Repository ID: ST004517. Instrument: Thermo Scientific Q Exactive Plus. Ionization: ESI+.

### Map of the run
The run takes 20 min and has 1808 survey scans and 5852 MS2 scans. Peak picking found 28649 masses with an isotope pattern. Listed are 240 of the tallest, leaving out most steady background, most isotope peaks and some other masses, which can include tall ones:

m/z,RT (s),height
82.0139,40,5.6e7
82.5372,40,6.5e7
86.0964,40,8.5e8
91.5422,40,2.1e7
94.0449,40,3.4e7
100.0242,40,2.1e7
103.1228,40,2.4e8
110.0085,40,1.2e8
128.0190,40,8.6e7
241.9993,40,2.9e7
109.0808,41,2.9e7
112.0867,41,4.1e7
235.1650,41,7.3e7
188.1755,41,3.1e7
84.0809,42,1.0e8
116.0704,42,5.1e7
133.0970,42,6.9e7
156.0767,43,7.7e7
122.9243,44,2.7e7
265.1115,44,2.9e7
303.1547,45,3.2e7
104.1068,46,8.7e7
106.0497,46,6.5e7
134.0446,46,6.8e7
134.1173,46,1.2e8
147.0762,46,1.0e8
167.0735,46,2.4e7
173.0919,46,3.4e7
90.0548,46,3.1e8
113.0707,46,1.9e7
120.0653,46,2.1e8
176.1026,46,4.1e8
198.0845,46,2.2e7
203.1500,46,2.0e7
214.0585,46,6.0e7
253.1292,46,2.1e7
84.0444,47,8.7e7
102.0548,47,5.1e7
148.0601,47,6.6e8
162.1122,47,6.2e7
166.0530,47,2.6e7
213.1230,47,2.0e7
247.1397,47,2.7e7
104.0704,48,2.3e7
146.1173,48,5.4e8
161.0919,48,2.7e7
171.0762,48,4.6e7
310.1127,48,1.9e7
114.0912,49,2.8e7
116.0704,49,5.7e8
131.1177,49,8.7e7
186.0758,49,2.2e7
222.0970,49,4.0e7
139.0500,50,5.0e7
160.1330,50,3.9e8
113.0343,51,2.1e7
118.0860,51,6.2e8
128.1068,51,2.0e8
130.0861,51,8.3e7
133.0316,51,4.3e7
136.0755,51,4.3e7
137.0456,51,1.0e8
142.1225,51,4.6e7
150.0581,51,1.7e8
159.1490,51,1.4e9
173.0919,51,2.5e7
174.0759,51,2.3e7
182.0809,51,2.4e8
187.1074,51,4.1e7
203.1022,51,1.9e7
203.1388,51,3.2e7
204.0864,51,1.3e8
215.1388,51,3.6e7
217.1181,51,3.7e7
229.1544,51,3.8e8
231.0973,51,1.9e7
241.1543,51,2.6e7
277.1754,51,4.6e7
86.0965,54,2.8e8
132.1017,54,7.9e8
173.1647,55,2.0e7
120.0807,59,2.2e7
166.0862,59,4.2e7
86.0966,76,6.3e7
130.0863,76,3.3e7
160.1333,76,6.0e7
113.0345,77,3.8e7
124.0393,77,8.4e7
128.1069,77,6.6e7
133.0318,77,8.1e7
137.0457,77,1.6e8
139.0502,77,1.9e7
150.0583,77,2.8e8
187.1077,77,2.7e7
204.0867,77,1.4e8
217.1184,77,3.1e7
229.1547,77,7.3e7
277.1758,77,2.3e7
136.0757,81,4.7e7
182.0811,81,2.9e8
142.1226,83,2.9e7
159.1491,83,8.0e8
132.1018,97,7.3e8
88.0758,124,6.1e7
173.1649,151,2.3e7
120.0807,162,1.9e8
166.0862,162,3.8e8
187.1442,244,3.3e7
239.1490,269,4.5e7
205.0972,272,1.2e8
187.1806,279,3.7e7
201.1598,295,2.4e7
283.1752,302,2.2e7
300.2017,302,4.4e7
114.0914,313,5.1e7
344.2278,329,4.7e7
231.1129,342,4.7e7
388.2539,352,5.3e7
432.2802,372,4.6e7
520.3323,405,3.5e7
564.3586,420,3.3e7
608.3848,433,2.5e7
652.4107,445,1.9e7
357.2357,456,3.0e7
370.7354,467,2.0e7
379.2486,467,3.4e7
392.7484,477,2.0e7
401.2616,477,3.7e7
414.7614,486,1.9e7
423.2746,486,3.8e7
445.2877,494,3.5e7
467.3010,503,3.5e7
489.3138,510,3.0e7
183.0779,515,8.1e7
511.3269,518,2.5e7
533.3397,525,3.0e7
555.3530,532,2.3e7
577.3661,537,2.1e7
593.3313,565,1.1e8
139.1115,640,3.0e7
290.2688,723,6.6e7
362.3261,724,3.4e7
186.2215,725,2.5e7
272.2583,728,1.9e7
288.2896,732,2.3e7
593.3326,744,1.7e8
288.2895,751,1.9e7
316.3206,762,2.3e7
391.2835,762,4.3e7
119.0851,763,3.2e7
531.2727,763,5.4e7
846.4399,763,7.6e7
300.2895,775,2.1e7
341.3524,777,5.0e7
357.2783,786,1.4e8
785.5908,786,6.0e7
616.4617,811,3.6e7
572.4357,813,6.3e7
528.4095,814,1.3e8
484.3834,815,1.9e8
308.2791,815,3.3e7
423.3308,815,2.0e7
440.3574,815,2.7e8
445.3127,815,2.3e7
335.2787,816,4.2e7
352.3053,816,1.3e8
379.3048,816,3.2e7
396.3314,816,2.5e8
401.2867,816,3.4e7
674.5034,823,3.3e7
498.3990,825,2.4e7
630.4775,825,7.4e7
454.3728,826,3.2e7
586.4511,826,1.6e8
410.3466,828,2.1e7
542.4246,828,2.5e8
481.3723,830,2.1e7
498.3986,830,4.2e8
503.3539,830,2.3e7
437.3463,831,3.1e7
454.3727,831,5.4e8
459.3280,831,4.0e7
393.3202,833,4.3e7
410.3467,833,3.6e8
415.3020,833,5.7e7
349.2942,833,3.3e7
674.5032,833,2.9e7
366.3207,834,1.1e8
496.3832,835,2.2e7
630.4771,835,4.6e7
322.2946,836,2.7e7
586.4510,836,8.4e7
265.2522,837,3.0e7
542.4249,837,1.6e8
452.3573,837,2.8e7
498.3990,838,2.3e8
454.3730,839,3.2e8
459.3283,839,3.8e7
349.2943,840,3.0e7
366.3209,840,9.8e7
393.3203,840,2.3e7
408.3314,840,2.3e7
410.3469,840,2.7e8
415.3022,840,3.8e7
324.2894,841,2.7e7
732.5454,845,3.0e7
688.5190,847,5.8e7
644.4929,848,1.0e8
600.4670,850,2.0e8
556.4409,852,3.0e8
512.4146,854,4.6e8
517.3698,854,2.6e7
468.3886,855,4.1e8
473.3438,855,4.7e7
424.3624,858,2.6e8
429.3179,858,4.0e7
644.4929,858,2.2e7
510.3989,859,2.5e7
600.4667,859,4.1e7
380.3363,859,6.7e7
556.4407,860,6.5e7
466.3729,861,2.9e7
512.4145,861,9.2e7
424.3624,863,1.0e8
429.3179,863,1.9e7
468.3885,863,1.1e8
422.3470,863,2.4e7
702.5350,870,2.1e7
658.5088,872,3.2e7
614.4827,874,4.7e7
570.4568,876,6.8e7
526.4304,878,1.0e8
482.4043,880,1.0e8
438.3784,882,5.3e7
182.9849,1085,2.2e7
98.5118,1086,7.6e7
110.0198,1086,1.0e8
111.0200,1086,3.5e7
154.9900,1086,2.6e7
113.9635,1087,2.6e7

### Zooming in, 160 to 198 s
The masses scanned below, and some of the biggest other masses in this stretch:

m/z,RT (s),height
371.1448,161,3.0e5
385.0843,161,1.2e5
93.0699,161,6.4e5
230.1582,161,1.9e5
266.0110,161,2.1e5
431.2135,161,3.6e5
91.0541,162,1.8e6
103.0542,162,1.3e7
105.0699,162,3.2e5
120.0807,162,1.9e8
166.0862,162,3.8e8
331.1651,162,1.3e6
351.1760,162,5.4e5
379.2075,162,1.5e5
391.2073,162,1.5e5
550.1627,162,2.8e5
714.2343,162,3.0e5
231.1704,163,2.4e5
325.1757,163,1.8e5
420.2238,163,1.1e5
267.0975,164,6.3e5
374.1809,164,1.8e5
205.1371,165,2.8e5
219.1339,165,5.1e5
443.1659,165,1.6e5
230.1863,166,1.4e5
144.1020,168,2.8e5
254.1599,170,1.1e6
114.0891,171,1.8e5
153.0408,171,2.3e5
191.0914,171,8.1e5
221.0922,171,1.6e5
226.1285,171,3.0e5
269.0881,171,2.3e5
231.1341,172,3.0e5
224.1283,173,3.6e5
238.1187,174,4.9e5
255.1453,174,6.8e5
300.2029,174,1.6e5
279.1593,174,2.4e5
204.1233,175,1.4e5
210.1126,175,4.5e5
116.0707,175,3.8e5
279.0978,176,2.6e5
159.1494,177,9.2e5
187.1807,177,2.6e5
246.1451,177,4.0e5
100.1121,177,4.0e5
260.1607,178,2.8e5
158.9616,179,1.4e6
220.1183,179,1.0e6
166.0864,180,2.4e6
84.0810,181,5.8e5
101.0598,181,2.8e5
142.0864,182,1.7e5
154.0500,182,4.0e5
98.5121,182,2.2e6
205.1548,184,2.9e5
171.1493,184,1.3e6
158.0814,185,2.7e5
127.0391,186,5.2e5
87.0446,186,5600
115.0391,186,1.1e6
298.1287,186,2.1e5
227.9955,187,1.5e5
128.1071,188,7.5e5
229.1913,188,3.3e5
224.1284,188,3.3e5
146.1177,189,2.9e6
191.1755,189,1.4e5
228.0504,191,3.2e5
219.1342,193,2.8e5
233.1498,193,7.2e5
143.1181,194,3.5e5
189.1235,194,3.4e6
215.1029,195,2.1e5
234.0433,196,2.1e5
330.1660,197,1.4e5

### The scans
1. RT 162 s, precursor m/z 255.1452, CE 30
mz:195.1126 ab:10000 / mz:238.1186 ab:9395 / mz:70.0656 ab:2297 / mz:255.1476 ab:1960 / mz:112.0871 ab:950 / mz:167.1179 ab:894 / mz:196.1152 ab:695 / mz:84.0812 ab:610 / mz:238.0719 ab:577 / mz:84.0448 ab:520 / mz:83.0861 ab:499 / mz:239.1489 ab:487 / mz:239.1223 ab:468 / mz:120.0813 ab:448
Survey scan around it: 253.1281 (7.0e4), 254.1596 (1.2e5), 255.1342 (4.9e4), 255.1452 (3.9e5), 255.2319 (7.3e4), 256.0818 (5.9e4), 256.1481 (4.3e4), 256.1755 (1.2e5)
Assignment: Ion C11H19N4O3+, likely [M+H]+ of C11H18N4O3; structure open.
Peaks: 70.0656: C4H8N+ (loss of C7H11N3O3); 83.0861: C6H11+ (loss of C5H8N4O3); 84.0448: C4H6NO+ (loss of C7H13N3O2); 84.0812: C5H10N+ (loss of C6H9N3O3); 112.0871: C5H10N3+ (loss of C6H9NO3); 120.0813: C8H10N+ (loss of C3H9N3O3); 167.1179: C9H15N2O+ (loss of C2H4N2O2); 195.1126: C10H15N2O2+ (loss of CH4N2O); 238.1186: C11H16N3O3+ (loss of NH3); 255.1476: C11H19N4O3+ (precursor)
Candidates for C11H18N4O3 [M+H]+, with the chance of each: 0.20 NC(=O)NCCCC1NC(=O)C2CCCN2C1=O (in silico); 0.80 other

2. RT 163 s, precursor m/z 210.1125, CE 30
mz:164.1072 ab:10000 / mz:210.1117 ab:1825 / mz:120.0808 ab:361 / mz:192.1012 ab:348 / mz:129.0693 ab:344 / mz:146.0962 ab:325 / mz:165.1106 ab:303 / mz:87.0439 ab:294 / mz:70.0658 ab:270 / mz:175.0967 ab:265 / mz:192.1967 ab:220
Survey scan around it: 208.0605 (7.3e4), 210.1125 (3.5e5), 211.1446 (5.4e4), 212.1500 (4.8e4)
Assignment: [M+H]+ of C11H15NO3; best candidate, uncertain: 2-(2-hydroxyethylamino)-3-phenylpropanoic acid, O=C(O)C(Cc1ccccc1)NCCO. Class: Carboxylic acids and derivatives.
Peaks: 164.1072: C10H14NO+ (loss of CH2O2); 210.1117: C11H16NO3+ (precursor)
Candidates for C11H15NO3 [M+H]+, with the chance of each: 0.66 2-(2-hydroxyethylamino)-3-phenylpropanoic acid, O=C(O)C(Cc1ccccc1)NCCO; 0.34 other

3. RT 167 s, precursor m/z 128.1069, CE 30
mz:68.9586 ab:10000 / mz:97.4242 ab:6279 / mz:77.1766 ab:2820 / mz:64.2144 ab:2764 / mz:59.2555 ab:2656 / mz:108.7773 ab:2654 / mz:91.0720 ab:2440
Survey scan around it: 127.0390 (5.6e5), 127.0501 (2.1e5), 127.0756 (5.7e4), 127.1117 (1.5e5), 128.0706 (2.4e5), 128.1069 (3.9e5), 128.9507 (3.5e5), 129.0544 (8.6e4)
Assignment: The ion is C7H14NO+. Possibly formed in the source. Some main peaks are unassigned, so the spectrum may be mixed.

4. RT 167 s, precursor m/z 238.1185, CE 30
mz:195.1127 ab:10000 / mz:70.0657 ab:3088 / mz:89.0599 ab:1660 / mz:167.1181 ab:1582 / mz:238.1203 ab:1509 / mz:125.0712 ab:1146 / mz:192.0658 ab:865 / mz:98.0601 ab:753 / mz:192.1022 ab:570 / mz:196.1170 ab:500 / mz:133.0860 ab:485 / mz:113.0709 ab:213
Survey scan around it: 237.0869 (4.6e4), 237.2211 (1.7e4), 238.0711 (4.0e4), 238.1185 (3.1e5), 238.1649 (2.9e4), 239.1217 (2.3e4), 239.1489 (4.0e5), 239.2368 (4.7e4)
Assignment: Comes out with scan 1, and the two masses fit one molecule, C11H18N4O3, as [M+H]+ there and [M+H-NH3]+ here. The ion is then C11H16N3O3+.
Peaks: 70.0657: C4H8N+ (loss of C7H8N2O3); 98.0601: C5H8NO+ (loss of C6H8N2O2); 125.0712: C6H9N2O+ (loss of C5H7NO2); 167.1181: C9H15N2O+ (loss of C2HNO2); 192.0658: C10H10NO3+ (loss of CH6N2); 195.1127: C10H15N2O2+ (loss of HNCO); 238.1203: C11H16N3O3+ (precursor)

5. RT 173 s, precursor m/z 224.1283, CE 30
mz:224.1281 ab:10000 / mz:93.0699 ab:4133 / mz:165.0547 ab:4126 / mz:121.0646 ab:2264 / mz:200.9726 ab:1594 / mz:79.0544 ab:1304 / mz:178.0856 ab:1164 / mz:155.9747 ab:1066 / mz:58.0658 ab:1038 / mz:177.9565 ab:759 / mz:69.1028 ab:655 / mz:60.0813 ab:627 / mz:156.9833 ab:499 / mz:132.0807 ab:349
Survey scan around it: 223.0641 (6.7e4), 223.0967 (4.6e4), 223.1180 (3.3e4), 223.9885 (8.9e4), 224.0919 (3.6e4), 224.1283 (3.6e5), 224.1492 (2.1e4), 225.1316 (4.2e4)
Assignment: The ion is C12H18NO3+.
Peaks: 58.0658: C3H8N+ (loss of C9H10O3); 60.0813: C3H10N+ (loss of C9H8O3); 79.0544: C6H7+ (loss of C6H11NO3); 93.0699: C7H9+ (loss of C5H9NO3); 121.0646: C8H9O+ (loss of C4H9NO2); 132.0807: C9H10N+ (loss of C3H8O3); 165.0547: C9H9O3+ (loss of C3H9N); 178.0856: C10H12NO2+ (loss of C2H6O); 224.1281: C12H18NO3+ (precursor)

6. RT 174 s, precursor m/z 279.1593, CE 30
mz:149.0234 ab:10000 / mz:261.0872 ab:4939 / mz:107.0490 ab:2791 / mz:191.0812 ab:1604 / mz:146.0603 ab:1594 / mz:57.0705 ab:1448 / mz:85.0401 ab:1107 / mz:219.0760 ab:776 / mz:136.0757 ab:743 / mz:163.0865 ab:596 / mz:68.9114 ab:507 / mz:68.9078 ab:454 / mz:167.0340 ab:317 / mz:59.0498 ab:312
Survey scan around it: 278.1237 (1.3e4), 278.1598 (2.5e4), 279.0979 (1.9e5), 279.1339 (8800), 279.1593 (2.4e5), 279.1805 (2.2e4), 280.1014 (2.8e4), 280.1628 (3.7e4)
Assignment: The ion is C16H23O4+.
Peaks: 57.0705: C4H9+; 107.0490: C7H7O+ (loss of C9H16O3); 149.0234: C8H5O3+ (loss of C8H18O)
Candidates for C16H22O4 [M+H]+, with the chance of each: 0.09 Octyl hydrogen phthalate, CCCCCCCCOC(=O)c1ccccc1C(=O)O; 0.07 Diisobutyl phthalate, CC(C)COC(=O)c1ccccc1C(=O)OCC(C)C; 0.07 Dibutyl phthalate, CCCCOC(=O)c1ccccc1C(=O)OCCCC; 0.77 other

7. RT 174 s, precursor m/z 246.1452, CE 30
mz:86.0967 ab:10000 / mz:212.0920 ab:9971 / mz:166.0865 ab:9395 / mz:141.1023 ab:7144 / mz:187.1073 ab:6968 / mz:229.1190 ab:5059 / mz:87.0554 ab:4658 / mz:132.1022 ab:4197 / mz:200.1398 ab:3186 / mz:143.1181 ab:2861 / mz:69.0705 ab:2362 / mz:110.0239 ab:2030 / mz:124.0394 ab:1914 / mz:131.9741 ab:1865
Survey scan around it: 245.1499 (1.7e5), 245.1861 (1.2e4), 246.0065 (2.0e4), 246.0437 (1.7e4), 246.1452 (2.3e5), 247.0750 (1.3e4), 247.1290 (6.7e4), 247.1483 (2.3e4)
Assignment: Ion C10H20N3O4+, likely [M+H]+ of C10H19N3O4; structure open. Class: Carboxylic acids and derivatives.
Peaks: 69.0705: C5H9+ (loss of C5H11N3O4); 86.0967: C5H12N+ (loss of C5H8N2O4); 87.0554: C3H7N2O+ (loss of C7H13NO3); 110.0239: C5H4NO2+; 124.0394: C6H6NO2+; 132.1022: C6H14NO2+ (loss of C4H6N2O2); 141.1023: C7H13N2O+ (loss of C3H7NO3); 143.1181: C7H15N2O+ (loss of C3H5NO3); 166.0865: C9H12NO2+; 187.1073: C8H15N2O3+ (loss of C2H5NO); 200.1398: C9H18N3O2+ (loss of CH2O2); 229.1190: C10H17N2O4+ (loss of NH3)
Candidates for C10H19N3O4 [M+H]+, with the chance of each: 0.18 Asparaginyl-Isoleucine, CCC(C)C(NC(=O)C(N)CC(N)=O)C(=O)O; 0.04 Asn-Leu, CC(C)CC(NC(=O)C(N)CC(N)=O)C(=O)O; 0.78 other

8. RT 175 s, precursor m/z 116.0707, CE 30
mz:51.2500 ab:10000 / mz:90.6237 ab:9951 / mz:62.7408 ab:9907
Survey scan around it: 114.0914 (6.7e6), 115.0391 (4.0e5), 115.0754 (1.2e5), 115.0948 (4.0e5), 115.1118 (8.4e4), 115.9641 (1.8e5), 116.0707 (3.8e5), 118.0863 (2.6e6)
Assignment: Best ion formula, uncertain: C5H10NO2+. This scan alone may not settle the call. Some main peaks are unassigned, so the spectrum may be mixed.

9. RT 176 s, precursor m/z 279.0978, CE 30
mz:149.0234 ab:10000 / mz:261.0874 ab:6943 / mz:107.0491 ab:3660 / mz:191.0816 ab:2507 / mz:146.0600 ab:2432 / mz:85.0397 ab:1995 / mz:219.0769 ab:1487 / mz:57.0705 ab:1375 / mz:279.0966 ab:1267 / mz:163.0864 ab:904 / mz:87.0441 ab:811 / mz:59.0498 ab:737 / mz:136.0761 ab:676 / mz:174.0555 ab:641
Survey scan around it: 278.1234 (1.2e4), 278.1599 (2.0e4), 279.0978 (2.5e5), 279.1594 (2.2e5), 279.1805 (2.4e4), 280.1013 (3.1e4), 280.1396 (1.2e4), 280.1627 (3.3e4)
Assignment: Ion C13H15N2O5+, likely [M+H]+ of C13H14N2O5; structure open.
Peaks: 57.0705: C4H9+; 59.0498: C3H7O+; 85.0397: C3H5N2O+ (loss of C10H10O4); 87.0441: C4H7O2+ (loss of C9H8N2O3); 107.0491: C7H7O+ (loss of C6H8N2O4); 136.0761: C8H10NO+ (loss of C5H5NO4); 146.0600: C9H8NO+ (loss of C4H7NO4); 149.0234: C8H5O3+ (loss of C5H10N2O2); 163.0864: C9H11N2O+ (loss of C4H4O4); 174.0555: C10H8NO2+ (loss of C3H7NO3); 191.0816: C10H11N2O2+ (loss of C3H4O3); 219.0769: C11H11N2O3+ (loss of C2H4O2); 261.0874: C13H13N2O4+ (loss of H2O); 279.0966: C13H15N2O5+ (precursor)
Candidates for C13H14N2O5 [M+H]+, with the chance of each: 0.19 O=C(O)CC1NC(=O)C(Cc2ccc(O)cc2)NC1=O (in silico); 0.81 other

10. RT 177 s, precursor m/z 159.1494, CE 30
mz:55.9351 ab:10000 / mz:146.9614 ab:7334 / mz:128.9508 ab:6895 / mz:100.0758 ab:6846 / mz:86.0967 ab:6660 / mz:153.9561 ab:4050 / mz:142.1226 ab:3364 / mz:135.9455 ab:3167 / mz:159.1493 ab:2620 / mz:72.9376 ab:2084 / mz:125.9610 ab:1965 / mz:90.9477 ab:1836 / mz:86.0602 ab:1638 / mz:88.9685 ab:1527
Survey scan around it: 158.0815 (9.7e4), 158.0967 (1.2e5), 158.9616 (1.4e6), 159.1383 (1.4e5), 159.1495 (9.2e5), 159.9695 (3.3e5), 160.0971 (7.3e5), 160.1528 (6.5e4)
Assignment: Likely C3:0 Cadaverine, CCC(=O)NCCCCCN (C8H18N2O, [M+H]+). Some main peaks are unassigned, so the spectrum may be mixed. The spectrum may be mixed.

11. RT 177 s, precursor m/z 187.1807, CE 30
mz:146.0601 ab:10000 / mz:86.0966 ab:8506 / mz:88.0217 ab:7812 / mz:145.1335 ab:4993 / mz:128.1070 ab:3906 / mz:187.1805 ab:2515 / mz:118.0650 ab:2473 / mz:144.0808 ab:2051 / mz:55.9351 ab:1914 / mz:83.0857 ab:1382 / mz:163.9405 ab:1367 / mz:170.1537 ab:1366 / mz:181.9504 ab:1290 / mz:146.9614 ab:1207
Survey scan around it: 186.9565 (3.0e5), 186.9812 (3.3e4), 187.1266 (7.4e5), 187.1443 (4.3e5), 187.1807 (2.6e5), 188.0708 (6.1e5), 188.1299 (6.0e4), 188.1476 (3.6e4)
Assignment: Ion C10H23N2O+, likely [M+H]+ of C10H22N2O; structure open. Some main peaks are unassigned, so the spectrum may be mixed. The spectrum may be mixed.

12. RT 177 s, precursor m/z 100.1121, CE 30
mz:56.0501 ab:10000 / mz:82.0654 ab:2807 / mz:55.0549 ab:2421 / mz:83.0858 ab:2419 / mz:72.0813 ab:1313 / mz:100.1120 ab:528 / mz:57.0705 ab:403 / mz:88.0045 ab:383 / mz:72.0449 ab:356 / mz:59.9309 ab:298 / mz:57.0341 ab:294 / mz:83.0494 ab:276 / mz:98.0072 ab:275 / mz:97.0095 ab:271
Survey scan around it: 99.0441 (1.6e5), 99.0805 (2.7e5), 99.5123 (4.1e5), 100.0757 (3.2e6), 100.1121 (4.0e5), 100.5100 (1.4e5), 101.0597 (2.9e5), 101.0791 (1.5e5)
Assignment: Ion C6H14N+, likely [M+H]+ of C6H13N; structure open.
Peaks: 55.0549: C4H7+ (loss of C2H7N); 56.0501: C3H6N+ (loss of C3H8); 57.0705: C4H9+ (loss of C2H5N); 72.0813: C4H10N+ (loss of C2H4); 83.0858: C6H11+ (loss of NH3); 100.1120: C6H14N+ (precursor)
Candidates for C6H13N [M+H]+, with the chance of each: 0.44 Cyclohexylamine, NC1CCCCC1; 0.56 other

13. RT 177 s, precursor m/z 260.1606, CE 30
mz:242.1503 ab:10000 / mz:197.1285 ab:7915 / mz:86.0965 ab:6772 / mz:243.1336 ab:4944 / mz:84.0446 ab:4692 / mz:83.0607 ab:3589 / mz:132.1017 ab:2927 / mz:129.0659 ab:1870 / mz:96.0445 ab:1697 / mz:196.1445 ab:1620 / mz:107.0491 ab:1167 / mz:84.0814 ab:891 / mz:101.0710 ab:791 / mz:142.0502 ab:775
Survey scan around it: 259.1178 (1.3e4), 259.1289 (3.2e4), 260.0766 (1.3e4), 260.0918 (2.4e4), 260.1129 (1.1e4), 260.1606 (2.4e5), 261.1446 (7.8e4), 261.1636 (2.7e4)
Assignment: Ion C11H22N3O4+, likely [M+H]+ of C11H21N3O4; structure open. Class: Carboxylic acids and derivatives.
Peaks: 83.0607: C4H7N2+ (loss of C7H15NO4); 84.0446: C4H6NO+ (loss of C7H16N2O3); 84.0814: C5H10N+ (loss of C6H12N2O4); 86.0965: C5H12N+ (loss of C6H10N2O4); 96.0445: C5H6NO+ (loss of C6H16N2O3); 101.0710: C4H9N2O+ (loss of C7H13NO3); 107.0491: C7H7O+; 129.0659: C5H9N2O2+ (loss of C6H13NO2); 132.1017: C6H14NO2+ (loss of C5H8N2O2); 142.0502: C6H8NO3+ (loss of C5H14N2O); 196.1445: C10H18N3O+ (loss of CH2O2 + H2O); 197.1285: C10H17N2O2+ (loss of CH5NO2); 242.1503: C11H20N3O3+ (loss of H2O); 243.1336: C11H19N2O4+ (loss of NH3)
Candidates for C11H21N3O4 [M+H]+, with the chance of each: 0.10 Gln-Ile, CCC(C)C(NC(=O)C(N)CCC(N)=O)C(=O)O; 0.06 Gln-Leu, CC(C)CC(NC(=O)C(N)CCC(N)=O)C(=O)O; 0.84 other

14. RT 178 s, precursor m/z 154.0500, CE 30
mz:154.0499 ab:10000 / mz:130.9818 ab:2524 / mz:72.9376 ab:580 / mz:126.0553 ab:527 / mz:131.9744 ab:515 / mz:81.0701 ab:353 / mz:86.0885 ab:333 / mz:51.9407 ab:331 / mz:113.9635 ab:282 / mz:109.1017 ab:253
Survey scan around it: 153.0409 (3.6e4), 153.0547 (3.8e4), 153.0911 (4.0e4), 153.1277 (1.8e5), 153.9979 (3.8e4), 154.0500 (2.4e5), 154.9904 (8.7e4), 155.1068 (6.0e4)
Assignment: Likely inorganic or metal-containing ion.

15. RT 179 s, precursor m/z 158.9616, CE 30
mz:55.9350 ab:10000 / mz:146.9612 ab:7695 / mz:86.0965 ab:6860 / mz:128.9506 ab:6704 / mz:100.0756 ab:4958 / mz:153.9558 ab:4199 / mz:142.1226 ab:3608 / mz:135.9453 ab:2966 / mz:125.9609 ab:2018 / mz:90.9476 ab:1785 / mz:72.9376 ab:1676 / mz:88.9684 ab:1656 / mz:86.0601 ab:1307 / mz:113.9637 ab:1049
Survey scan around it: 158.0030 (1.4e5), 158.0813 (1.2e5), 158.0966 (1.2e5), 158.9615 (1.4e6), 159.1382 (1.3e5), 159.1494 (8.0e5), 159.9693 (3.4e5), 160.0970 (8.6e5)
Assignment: Likely salt cluster ion.

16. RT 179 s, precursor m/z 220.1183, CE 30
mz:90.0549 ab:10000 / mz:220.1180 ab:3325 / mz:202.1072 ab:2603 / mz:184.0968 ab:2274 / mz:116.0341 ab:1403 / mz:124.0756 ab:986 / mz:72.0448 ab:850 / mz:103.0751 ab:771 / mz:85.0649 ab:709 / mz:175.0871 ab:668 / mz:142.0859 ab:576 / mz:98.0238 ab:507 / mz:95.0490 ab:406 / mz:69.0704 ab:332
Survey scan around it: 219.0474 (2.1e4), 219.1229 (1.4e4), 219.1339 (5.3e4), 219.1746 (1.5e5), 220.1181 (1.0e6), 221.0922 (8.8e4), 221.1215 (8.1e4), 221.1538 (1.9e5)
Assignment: [M+H]+ of pantothenic acid (C9H17NO5); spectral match. CC(C)(CO)C(O)C(=O)NCCC(=O)O.
Peaks: 69.0704: C5H9+ (loss of C4H9NO5); 72.0448: C3H6NO+ (loss of C6H12O4); 85.0649: C5H9O+ (loss of C4H9NO4); 90.0549: C3H8NO2+ (loss of C6H10O3); 95.0490: C6H7O+; 98.0238: C4H4NO2+; 103.0751: C5H11O2+ (loss of C4H7NO3); 116.0341: C4H6NO3+ (loss of C5H12O2); 124.0756: C7H10NO+; 142.0859: C7H12NO2+ (loss of C2H6O3); 184.0968: C9H14NO3+ (loss of 2 H2O); 202.1072: C9H16NO4+ (loss of H2O); 220.1180: C9H18NO5+ (precursor)

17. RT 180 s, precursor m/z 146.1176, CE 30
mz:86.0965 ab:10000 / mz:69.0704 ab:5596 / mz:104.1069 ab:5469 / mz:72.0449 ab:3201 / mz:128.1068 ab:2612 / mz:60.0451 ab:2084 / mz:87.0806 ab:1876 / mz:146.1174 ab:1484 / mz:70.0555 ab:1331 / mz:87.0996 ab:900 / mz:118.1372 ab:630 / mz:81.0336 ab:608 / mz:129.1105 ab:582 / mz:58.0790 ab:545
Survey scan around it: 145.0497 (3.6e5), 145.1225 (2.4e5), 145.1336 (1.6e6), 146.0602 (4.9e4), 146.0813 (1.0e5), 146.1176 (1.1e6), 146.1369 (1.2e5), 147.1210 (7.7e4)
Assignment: The ion is C7H16NO2+.
Peaks: 60.0451: C2H6NO+ (loss of C5H10O); 69.0704: C5H9+ (loss of C2H7NO2); 72.0449: C3H6NO+ (loss of C4H10O); 86.0965: C5H12N+ (loss of C2H4O2); 87.0806: C5H11O+ (loss of C2H5NO); 104.1069: C5H14NO+ (loss of C2H2O); 128.1068: C7H14NO+ (loss of H2O); 146.1174: C7H16NO2+ (precursor)

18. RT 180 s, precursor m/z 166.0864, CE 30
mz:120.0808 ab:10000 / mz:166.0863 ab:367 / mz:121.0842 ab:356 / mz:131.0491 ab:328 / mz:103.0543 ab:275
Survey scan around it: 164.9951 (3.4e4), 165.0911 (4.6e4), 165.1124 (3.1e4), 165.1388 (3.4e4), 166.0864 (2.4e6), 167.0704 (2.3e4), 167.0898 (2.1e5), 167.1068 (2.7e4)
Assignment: [M+H]+, C9H11NO2, c1cccc(CC(N)C(=O)O)c1, Phenylalanine [level 2]. Compound class: Organic acids and derivatives / Carboxylic acids and derivatives.
Peaks: 103.0543: C8H7+ (loss of CH5NO2); 120.0808: C8H10N+ (loss of CH2O2); 131.0491: C9H7O+ (loss of H2O + NH3); 166.0863: C9H12NO2+ (precursor)

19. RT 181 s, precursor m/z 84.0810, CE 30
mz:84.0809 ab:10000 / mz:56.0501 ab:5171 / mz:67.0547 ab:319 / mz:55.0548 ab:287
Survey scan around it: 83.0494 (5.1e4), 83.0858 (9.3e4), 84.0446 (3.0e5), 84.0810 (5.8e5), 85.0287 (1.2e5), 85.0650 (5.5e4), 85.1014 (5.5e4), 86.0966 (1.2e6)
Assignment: The ion is C5H10N+.
Peaks: 55.0548: C4H7+ (loss of CH3N); 56.0501: C3H6N+ (loss of C2H4); 67.0547: C5H7+ (loss of NH3); 84.0809: C5H10N+ (precursor)
Candidates, with the chance of each: 0.21 Prolinol, OCC1CCCN1 as [M+H-H2O]+; 0.10 piperidin-3-ol, OC1CCCNC1 as [M+H-H2O]+; 0.05 Tetrahydropyridine, C1=CNCCC1 as [M+H]+; 0.64 other

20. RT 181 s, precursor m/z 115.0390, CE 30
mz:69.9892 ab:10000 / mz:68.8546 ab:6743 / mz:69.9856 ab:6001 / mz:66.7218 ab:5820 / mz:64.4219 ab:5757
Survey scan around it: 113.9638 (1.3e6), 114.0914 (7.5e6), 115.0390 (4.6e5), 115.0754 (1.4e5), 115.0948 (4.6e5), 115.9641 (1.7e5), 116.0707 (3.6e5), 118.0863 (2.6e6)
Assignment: Best ion formula, uncertain: C5H7O3+. Possibly formed in the source. Some main peaks are unassigned, so the spectrum may be mixed. The spectrum may be mixed.

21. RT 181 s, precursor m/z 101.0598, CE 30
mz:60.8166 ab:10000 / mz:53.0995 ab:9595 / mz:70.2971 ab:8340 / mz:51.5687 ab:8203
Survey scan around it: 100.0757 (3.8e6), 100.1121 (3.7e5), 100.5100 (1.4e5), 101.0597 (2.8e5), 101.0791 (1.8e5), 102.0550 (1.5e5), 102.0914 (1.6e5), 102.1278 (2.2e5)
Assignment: Best ion formula, uncertain: C5H9O2+. This scan alone may not settle the call. Some main peaks are unassigned, so the spectrum may be mixed. The spectrum may be mixed.

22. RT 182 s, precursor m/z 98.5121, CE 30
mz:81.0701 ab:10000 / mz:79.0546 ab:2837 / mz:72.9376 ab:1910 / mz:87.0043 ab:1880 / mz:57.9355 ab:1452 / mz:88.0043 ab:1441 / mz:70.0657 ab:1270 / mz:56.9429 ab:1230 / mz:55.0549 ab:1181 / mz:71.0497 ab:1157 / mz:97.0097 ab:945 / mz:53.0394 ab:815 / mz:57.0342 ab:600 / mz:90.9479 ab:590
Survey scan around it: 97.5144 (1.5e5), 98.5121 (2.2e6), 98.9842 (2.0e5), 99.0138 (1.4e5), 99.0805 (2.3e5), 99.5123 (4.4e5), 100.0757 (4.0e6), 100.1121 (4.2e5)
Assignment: No confident match or formula.

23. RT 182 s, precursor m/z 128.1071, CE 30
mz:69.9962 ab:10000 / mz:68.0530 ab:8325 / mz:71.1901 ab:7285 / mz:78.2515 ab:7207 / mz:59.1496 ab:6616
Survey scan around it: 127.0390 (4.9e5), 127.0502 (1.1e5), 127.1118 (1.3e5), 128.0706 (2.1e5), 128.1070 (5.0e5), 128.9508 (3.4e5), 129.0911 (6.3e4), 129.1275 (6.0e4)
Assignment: Best ion formula, uncertain: C7H14NO+. Another ion of the same compound would help confirm this. Some main peaks are unassigned, so the spectrum may be mixed.

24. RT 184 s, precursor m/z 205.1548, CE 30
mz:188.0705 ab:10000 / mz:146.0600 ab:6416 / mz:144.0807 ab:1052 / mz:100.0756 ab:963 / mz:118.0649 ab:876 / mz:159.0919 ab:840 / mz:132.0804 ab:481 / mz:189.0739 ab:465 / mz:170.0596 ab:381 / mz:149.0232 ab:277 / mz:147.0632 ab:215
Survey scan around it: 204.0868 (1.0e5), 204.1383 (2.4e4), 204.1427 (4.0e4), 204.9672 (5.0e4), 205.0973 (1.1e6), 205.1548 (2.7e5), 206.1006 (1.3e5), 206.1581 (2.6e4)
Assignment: Best ion formula, uncertain: C9H21N2O3+. Another ion of the same compound would help confirm this. Some main peaks are unassigned, so the spectrum may be mixed. The spectrum may be mixed.

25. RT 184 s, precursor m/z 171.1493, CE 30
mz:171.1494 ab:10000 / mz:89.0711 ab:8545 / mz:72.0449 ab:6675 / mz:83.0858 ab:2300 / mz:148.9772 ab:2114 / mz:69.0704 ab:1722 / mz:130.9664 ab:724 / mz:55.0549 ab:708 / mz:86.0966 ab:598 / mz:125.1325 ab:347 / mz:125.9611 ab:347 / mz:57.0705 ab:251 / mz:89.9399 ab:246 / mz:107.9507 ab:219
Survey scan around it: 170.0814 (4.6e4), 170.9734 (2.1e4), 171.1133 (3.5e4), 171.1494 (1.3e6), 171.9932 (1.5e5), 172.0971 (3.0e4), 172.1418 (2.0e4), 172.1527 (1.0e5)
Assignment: Ion C9H19N2O+, likely [M+H]+ of C9H18N2O; structure open.
Peaks: 55.0549: C4H7+ (loss of C5H12N2O); 69.0704: C5H9+ (loss of C4H10N2O); 72.0449: C3H6NO+ (loss of C6H13N); 83.0858: C6H11+ (loss of C3H8N2O); 86.0966: C5H12N+ (loss of C4H7NO); 89.0711: C3H9N2O+ (loss of C6H10); 171.1494: C9H19N2O+ (precursor)
Candidates for C9H18N2O [M+H]+, with the chance of each: 0.27 3-Cyclohexyl-1,1-dimethylurea, CN(C)C(=O)NC1CCCCC1; 0.73 other

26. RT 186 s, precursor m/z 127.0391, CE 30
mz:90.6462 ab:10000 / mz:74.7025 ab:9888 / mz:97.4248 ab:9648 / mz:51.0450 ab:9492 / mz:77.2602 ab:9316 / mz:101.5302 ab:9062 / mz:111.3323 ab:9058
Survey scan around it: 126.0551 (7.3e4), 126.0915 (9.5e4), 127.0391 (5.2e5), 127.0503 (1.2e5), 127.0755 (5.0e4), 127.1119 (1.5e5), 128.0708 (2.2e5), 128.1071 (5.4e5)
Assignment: Best ion formula, uncertain: C6H7O3+. Another ion of the same compound would help confirm this. Some main peaks are unassigned, so the spectrum may be mixed.

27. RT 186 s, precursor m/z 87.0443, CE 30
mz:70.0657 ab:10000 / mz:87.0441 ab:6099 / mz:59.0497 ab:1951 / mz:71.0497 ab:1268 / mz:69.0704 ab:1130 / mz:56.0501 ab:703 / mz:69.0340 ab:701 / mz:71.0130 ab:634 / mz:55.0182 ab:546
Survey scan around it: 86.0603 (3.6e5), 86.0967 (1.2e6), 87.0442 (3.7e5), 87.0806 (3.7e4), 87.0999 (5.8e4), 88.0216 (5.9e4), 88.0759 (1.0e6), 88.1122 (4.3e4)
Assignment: Mass differences fit CO to 59.0497. Fragments with one fitting formula: 71.0497 C4H7O+, 71.0130 C3H3O2+, 69.0340 C4H5O+, 59.0497 C3H7O+, 55.0182 C3H3O+.

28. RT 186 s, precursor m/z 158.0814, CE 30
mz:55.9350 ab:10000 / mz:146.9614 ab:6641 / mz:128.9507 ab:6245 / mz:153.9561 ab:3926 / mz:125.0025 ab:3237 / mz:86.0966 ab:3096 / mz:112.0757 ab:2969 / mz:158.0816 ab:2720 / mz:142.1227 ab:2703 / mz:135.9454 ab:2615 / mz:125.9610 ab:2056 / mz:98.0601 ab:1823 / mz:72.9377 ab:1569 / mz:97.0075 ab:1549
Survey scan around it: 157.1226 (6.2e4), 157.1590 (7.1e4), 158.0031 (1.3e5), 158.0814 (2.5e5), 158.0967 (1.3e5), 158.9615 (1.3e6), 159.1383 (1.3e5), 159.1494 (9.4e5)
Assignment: The ion is C7H12NO3+. This scan alone may not settle the call. Some main peaks are unassigned, so the spectrum may be mixed. The spectrum may be mixed.

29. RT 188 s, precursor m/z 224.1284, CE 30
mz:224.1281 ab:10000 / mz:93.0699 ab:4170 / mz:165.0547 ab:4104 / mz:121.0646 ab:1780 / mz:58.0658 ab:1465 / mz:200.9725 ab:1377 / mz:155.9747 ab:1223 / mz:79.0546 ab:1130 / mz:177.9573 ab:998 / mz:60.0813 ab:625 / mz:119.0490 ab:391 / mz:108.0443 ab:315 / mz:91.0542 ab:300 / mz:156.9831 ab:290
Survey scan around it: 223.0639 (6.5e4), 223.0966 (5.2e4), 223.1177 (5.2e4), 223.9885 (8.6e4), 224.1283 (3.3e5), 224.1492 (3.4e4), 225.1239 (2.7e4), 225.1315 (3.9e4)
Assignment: The ion is C12H18NO3+.
Peaks: 58.0658: C3H8N+ (loss of C9H10O3); 60.0813: C3H10N+ (loss of C9H8O3); 79.0546: C6H7+ (loss of C6H11NO3); 91.0542: C7H7+ (loss of C5H11NO3); 93.0699: C7H9+ (loss of C5H9NO3); 108.0443: C6H6NO+ (loss of C6H12O2); 119.0490: C8H7O+ (loss of C4H11NO2); 121.0646: C8H9O+ (loss of C4H9NO2); 165.0547: C9H9O3+ (loss of C3H9N); 224.1281: C12H18NO3+ (precursor)

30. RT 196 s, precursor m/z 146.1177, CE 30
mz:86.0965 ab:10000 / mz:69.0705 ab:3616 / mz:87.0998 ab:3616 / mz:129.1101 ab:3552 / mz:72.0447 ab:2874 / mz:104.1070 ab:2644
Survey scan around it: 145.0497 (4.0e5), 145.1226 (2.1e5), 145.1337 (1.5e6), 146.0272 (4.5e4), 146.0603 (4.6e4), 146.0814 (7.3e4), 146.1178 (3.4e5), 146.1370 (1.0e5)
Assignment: The ion is C7H16NO2+.
Peaks: 69.0705: C5H9+ (loss of C2H7NO2); 72.0447: C3H6NO+ (loss of C4H10O); 86.0965: C5H12N+ (loss of C2H4O2); 104.1070: C5H14NO+ (loss of C2H2O)

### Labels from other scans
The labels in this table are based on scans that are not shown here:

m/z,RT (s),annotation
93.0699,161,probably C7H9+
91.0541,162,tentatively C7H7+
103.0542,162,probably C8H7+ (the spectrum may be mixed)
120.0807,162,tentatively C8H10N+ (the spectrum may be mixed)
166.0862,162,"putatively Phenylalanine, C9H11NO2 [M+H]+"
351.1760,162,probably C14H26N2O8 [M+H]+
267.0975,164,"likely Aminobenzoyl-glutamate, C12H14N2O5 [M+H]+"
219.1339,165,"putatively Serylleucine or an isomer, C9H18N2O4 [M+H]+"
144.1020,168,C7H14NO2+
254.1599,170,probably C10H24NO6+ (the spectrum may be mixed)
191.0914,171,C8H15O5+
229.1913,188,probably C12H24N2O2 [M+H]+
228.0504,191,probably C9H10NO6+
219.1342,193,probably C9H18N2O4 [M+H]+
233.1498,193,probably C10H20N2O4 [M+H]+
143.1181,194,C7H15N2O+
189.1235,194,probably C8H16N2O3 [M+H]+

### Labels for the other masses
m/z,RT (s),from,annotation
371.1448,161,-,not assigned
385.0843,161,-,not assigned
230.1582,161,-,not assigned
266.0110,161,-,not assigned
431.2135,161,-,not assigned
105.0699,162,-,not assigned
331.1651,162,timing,probably [2M+H]+ of the molecule that gives 166.0862 (putatively Phenylalanine)
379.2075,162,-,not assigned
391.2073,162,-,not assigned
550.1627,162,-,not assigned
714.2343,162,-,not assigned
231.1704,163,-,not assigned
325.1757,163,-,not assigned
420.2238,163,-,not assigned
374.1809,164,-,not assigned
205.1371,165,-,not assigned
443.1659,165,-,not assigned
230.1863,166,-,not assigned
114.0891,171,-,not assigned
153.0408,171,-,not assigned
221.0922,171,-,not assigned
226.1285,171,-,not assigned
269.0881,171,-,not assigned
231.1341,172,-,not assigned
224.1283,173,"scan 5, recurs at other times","C12H18NO3+ (perhaps background, or a peak's tail)"
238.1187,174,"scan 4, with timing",probably [M+H-NH3]+ of the molecule that gives 255.1453 (C11H18N4O3)
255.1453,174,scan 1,probably C11H18N4O3 [M+H]+
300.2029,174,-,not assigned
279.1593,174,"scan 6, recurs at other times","C16H23O4+ (perhaps background, or a peak's tail)"
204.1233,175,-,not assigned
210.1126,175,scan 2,"tentatively 2-(2-hydroxyethylamino)-3-phenylpropanoic acid, C11H15NO3 [M+H]+"
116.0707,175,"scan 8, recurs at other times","tentatively C5H10NO2+ (the spectrum may be mixed) (perhaps background, or a peak's tail)"
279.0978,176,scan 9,probably C13H14N2O5 [M+H]+
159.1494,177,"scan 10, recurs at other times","likely C3:0 Cadaverine, C8H18N2O [M+H]+ (the spectrum may be mixed) (perhaps background, or a peak's tail)"
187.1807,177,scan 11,probably C10H22N2O [M+H]+ (the spectrum may be mixed)
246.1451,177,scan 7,probably C10H19N3O4 [M+H]+
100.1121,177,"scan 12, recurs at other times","probably C6H13N [M+H]+ (perhaps background, or a peak's tail)"
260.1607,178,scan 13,probably C11H21N3O4 [M+H]+
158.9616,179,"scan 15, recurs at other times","probably a salt cluster ion (perhaps background, or a peak's tail)"
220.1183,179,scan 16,"putatively pantothenic acid, C9H17NO5 [M+H]+"
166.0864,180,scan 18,"putatively Phenylalanine, C9H11NO2 [M+H]+"
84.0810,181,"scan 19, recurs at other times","C5H10N+ (perhaps background, or a peak's tail)"
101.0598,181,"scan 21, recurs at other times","tentatively C5H9O2+ (the spectrum may be mixed) (perhaps background, or a peak's tail)"
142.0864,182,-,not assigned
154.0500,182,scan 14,probably an inorganic or metal-containing ion
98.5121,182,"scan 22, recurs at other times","not assigned (perhaps background, or a peak's tail)"
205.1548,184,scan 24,tentatively C9H21N2O3+ (the spectrum may be mixed)
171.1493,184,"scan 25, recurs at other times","probably C9H18N2O [M+H]+ (perhaps background, or a peak's tail)"
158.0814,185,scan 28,probably C7H12NO3+ (the spectrum may be mixed)
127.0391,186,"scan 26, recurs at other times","tentatively C6H7O3+ (the spectrum may be mixed) (perhaps background, or a peak's tail)"
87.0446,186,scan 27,not assigned
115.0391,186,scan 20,tentatively C5H7O3+ (the spectrum may be mixed)
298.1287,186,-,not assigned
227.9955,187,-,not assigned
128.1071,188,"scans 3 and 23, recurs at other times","probably C7H14NO+ (the spectrum may be mixed) (perhaps background, or a peak's tail)"
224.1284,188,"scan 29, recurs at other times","C12H18NO3+ (perhaps background, or a peak's tail)"
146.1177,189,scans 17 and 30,C7H16NO2+
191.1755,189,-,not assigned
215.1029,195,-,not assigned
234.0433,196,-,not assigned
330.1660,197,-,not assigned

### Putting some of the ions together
- At 162 s, 2 masses probably come from one molecule, putatively Phenylalanine (C9H11NO2): 166.0862 [M+H]+ and 331.1651 [2M+H]+.
- At 174 s, 2 masses probably come from one molecule, C11H18N4O3: 255.1453 [M+H]+ and 238.1187 [M+H-NH3]+.